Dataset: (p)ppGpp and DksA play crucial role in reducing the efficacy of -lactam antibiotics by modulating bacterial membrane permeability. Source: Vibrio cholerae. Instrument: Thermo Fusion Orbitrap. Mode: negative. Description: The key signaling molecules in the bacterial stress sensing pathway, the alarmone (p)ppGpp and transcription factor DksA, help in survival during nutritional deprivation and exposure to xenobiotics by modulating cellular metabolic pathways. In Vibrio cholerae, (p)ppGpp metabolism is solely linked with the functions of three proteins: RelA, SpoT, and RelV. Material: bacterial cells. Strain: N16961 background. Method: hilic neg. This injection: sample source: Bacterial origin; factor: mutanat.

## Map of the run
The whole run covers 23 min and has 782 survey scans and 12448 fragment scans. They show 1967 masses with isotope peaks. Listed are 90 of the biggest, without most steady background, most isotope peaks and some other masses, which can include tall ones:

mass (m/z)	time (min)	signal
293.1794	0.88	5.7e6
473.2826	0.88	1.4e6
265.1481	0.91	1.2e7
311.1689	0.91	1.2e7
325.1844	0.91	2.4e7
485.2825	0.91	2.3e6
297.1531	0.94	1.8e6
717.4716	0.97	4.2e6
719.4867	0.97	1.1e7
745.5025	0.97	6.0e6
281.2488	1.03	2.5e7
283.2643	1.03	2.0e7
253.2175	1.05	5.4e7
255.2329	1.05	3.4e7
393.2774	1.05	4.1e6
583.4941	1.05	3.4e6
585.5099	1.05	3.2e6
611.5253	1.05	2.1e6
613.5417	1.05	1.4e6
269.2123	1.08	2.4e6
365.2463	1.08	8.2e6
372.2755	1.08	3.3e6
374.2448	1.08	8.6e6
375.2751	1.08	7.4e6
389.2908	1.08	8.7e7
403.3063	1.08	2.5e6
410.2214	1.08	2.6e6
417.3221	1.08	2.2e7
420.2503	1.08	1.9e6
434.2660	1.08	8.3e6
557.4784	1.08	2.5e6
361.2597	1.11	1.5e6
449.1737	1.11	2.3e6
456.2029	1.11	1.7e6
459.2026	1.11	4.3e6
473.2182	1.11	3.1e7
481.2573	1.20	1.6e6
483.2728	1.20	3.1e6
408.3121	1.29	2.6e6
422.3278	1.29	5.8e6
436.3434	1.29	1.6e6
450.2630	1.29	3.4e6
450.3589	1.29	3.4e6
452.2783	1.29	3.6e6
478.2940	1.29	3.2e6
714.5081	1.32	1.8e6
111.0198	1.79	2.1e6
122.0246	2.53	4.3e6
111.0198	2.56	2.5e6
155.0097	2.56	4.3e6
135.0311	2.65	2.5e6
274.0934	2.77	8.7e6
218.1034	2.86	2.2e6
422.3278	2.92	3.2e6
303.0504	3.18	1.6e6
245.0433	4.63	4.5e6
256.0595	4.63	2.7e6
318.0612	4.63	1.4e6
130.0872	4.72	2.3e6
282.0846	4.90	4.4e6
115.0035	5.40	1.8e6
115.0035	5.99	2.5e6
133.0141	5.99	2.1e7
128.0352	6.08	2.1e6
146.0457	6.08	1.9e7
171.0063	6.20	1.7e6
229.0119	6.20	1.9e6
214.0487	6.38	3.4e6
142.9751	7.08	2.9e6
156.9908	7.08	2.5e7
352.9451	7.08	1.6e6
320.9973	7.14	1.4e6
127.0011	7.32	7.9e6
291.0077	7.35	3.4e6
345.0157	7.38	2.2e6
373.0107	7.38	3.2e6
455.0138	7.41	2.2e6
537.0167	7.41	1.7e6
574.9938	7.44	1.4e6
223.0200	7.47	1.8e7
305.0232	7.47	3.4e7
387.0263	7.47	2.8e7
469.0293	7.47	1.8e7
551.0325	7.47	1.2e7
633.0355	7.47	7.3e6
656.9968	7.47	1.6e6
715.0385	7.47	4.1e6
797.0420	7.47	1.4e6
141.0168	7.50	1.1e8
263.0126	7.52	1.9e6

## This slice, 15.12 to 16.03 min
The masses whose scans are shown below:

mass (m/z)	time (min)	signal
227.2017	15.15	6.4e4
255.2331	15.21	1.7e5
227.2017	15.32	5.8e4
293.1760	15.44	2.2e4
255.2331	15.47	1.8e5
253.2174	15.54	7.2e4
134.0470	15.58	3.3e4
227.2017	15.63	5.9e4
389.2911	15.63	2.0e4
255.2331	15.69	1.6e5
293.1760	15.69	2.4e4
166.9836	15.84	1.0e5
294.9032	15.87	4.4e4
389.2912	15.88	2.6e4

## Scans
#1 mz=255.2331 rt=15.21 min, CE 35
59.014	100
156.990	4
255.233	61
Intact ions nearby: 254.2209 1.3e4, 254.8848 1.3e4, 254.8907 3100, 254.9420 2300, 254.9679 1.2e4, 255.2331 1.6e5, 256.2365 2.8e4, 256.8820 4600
C16H31O2-; most likely C16H32O2 as [M-H]-. No structure assigned. (p = 0.94).
Peak assignments:
- 255.233 C16H31O2- (precursor)
- 59.014 C2H3O2- (C14H28 lost)
Structure candidates for C16H32O2 [M-H]-, most likely first:
- 0.15 Tetradecyl acetate, CCCCCCCCCCCCCCOC(C)=O
- 0.05 tetradecan-2-yl acetate, CCCCCCCCCCCCC(C)OC(C)=O
- 0.03 tetradecan-5-yl acetate, CCCCCCCCCC(CCCC)OC(C)=O
- 0.77 not listed

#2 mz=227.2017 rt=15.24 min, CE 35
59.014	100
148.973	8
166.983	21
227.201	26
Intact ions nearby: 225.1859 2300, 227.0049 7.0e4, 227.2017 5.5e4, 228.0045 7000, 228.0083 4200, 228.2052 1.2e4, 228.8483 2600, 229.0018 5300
C14H27O2-; most likely C14H28O2 as [M-H]-. No structure assigned. (p = 0.94).
Peak assignments:
- 227.201 C14H27O2- (precursor)
- 59.014 C2H3O2- (C12H24 lost)
Structure candidates for C14H28O2 [M-H]-, most likely first:
- 0.11 Dodecyl acetate, CCCCCCCCCCCCOC(C)=O
- 0.10 Myristic acid, CCCCCCCCCCCCCC(=O)O
- 0.79 not listed

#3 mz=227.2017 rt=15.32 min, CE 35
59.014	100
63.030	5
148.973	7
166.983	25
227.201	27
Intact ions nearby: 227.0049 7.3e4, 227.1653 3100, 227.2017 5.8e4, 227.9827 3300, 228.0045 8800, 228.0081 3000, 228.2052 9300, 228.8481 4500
C14H27O2-; most likely C14H28O2 as [M-H]-. No structure assigned. (p = 0.94).
Peak assignments:
- 227.201 C14H27O2- (precursor)
- 59.014 C2H3O2- (C12H24 lost)
Structure candidates for C14H28O2 [M-H]-, most likely first:
- 0.11 Dodecyl acetate, CCCCCCCCCCCCOC(C)=O
- 0.10 Myristic acid, CCCCCCCCCCCCCC(=O)O
- 0.79 not listed

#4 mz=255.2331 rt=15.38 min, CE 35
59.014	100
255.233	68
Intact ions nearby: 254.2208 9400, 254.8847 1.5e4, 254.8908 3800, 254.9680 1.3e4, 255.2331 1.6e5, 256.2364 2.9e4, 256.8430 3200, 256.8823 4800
C16H31O2-; most likely C16H32O2 as [M-H]-. No structure assigned. (p = 0.94).
Peak assignments:
- 255.233 C16H31O2- (precursor)
- 59.014 C2H3O2- (C14H28 lost)

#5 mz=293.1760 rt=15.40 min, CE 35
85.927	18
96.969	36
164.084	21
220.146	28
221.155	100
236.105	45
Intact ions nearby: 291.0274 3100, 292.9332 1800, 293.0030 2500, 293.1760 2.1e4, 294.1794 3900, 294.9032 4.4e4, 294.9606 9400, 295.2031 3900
The ion is C17H25O4-. (p = 1.00).
Peak assignments:
- 236.105 C13H16O4-•
- 221.155 C14H21O2- (C3H4O2 lost)
- 220.146 C14H20O2-•
- 164.084 C10H12O2-•

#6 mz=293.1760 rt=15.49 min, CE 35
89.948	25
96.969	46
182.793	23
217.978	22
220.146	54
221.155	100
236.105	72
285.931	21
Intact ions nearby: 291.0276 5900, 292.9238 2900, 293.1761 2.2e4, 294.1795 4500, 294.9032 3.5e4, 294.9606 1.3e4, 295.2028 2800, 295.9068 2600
The ion is C17H25O4-. (p = 1.00).
Peak assignments:
- 236.105 C13H16O4-•
- 221.155 C14H21O2- (C3H4O2 lost)
- 220.146 C14H20O2-•

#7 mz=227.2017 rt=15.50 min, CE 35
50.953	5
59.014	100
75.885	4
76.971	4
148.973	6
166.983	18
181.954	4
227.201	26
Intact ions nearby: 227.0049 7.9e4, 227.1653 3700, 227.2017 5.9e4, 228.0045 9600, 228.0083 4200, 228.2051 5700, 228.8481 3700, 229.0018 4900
C14H27O2-; most likely C14H28O2 as [M-H]-. No structure assigned. (p = 0.93).
Peak assignments:
- 227.201 C14H27O2- (precursor)
- 59.014 C2H3O2- (C12H24 lost)
Structure candidates for C14H28O2 [M-H]-, most likely first:
- 0.11 Dodecyl acetate, CCCCCCCCCCCCOC(C)=O
- 0.10 Myristic acid, CCCCCCCCCCCCCC(=O)O
- 0.79 not listed

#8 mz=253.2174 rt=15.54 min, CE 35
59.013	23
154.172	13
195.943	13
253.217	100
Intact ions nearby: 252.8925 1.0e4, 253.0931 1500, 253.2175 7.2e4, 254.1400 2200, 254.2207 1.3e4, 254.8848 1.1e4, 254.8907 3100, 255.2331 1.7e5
The ion is C16H29O2-. (p = 1.00).
Peak assignments:
- 253.217 C16H29O2- (precursor)
- 59.013 C2H3O2- (C14H26 lost)
Structure candidates for C16H30O2 [M-H]-, most likely first:
- 0.25 11Z-Tetradecenyl acetate, CCC=CCCCCCCCCCCOC(C)=O
- 0.04 12-methyltridec-11-enyl acetate, CC(=O)OCCCCCCCCCCC=C(C)C
- 0.71 not listed

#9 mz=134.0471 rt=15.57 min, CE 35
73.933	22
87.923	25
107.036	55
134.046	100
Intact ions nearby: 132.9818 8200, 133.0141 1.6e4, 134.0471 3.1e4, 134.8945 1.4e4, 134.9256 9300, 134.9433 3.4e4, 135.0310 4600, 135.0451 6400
The ion is C5H4N5-. (p = 1.00).
Peak assignments:
- 134.046 C5H4N5- (precursor)
- 107.036 C4H3N4- (HCN lost)

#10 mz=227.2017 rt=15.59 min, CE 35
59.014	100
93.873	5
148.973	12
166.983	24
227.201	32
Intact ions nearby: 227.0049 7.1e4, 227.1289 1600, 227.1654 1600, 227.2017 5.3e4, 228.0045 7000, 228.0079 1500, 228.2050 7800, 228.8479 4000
C14H27O2-; most likely C14H28O2 as [M-H]-. No structure assigned. (p = 0.94). Class: Fatty Acyls.
Peak assignments:
- 227.201 C14H27O2- (precursor)
- 59.014 C2H3O2- (C12H24 lost)
Structure candidates for C14H28O2 [M-H]-, most likely first:
- 0.11 Dodecyl acetate, CCCCCCCCCCCCOC(C)=O
- 0.10 Myristic acid, CCCCCCCCCCCCCC(=O)O
- 0.79 not listed

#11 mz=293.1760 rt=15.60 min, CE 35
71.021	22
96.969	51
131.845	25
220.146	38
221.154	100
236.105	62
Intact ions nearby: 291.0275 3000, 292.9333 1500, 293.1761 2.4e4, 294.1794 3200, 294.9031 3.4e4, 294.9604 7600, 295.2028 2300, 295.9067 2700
The ion is C17H25O4-. (p = 1.00).
Peak assignments:
- 236.105 C13H16O4-•
- 221.154 C14H21O2- (C3H4O2 lost)
- 220.146 C14H20O2-•

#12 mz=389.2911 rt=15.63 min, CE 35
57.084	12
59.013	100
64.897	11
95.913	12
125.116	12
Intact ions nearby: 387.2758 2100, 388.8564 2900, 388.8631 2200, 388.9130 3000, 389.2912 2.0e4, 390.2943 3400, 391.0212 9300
The ion is C21H41O6-. (p = 0.96).
Peak assignments:
- 59.013 C2H3O2-

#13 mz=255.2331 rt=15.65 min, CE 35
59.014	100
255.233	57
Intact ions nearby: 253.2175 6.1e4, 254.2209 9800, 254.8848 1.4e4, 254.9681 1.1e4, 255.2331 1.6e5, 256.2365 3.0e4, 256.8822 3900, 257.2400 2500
C16H31O2-; most likely C16H32O2 as [M-H]-. No structure assigned. (p = 0.93).
Peak assignments:
- 255.233 C16H31O2- (precursor)
- 59.014 C2H3O2- (C14H28 lost)
Structure candidates for C16H32O2 [M-H]-, most likely first:
- 0.15 Tetradecyl acetate, CCCCCCCCCCCCCCOC(C)=O
- 0.03 tetradecan-2-yl acetate, CCCCCCCCCCCCC(C)OC(C)=O
- 0.03 tetradecan-5-yl acetate, CCCCCCCCCC(CCCC)OC(C)=O
- 0.79 not listed

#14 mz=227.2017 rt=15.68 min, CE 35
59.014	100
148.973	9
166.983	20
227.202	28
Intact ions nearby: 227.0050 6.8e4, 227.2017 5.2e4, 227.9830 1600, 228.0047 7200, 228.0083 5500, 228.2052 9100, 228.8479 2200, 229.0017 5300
C14H27O2-; most likely C14H28O2 as [M-H]-. No structure assigned. (p = 0.94).
Peak assignments:
- 227.202 C14H27O2- (precursor)
- 59.014 C2H3O2- (C12H24 lost)
Structure candidates for C14H28O2 [M-H]-, most likely first:
- 0.11 Dodecyl acetate, CCCCCCCCCCCCOC(C)=O
- 0.10 Myristic acid, CCCCCCCCCCCCCC(=O)O
- 0.79 not listed

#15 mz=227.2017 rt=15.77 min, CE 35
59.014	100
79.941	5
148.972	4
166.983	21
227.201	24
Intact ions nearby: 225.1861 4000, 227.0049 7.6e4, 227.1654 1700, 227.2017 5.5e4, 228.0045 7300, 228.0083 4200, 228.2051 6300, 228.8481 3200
C14H27O2-; most likely C14H28O2 as [M-H]-. No structure assigned. (p = 0.94).
Peak assignments:
- 227.201 C14H27O2- (precursor)
- 59.014 C2H3O2- (C12H24 lost)
Structure candidates for C14H28O2 [M-H]-, most likely first:
- 0.11 Dodecyl acetate, CCCCCCCCCCCCOC(C)=O
- 0.10 Myristic acid, CCCCCCCCCCCCCC(=O)O
- 0.79 not listed

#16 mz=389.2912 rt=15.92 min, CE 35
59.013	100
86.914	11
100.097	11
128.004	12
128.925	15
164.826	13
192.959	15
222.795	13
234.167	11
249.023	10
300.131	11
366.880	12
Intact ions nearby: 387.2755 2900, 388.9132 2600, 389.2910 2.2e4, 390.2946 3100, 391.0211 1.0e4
Best ion formula, uncertain: C21H41O6-. Some main peaks are unassigned, so the spectrum may be mixed.

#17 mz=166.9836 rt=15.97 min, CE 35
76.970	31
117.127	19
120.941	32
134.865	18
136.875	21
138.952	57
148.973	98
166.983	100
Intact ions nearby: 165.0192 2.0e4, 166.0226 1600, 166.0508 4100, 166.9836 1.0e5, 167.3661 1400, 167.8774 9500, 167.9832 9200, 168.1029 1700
Reads as inorganic or metal-containing ion. (p = 0.80)

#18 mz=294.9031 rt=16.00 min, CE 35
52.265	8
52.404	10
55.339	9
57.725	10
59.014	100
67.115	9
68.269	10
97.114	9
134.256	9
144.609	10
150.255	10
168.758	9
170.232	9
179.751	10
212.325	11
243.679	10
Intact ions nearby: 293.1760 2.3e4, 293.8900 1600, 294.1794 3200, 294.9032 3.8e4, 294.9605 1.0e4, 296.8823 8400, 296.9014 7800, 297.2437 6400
Probably not a sample metabolite as such: salt cluster ion, C4H6O8ClK2-. This scan alone may not settle the call. (p = 0.95)

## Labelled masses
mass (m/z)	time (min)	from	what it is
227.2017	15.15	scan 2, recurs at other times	probably C14H28O2 [M-H]- (perhaps background, or a peak's tail)
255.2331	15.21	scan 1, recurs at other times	probably C16H32O2 [M-H]- (perhaps background, or a peak's tail)
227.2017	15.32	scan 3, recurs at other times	probably C14H28O2 [M-H]- (perhaps background, or a peak's tail)
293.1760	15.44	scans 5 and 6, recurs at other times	C17H25O4- (perhaps background, or a peak's tail)
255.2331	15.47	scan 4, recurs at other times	probably C16H32O2 [M-H]- (perhaps background, or a peak's tail)
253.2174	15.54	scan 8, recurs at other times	C16H29O2- (perhaps background, or a peak's tail)
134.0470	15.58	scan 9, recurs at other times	C5H4N5- (perhaps background, or a peak's tail)
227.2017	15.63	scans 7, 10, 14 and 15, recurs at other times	probably C14H28O2 [M-H]- (perhaps background, or a peak's tail)
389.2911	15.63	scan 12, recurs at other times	C21H41O6- (perhaps background, or a peak's tail)
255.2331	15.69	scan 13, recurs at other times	probably C16H32O2 [M-H]- (perhaps background, or a peak's tail)
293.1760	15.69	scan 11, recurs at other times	C17H25O4- (perhaps background, or a peak's tail)
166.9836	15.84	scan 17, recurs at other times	probably an inorganic or metal-containing ion (perhaps background, or a peak's tail)
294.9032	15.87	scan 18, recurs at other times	probably a salt cluster ion (perhaps background, or a peak's tail)
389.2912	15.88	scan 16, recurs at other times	tentatively C21H41O6- (the spectrum may be mixed) (perhaps background, or a peak's tail)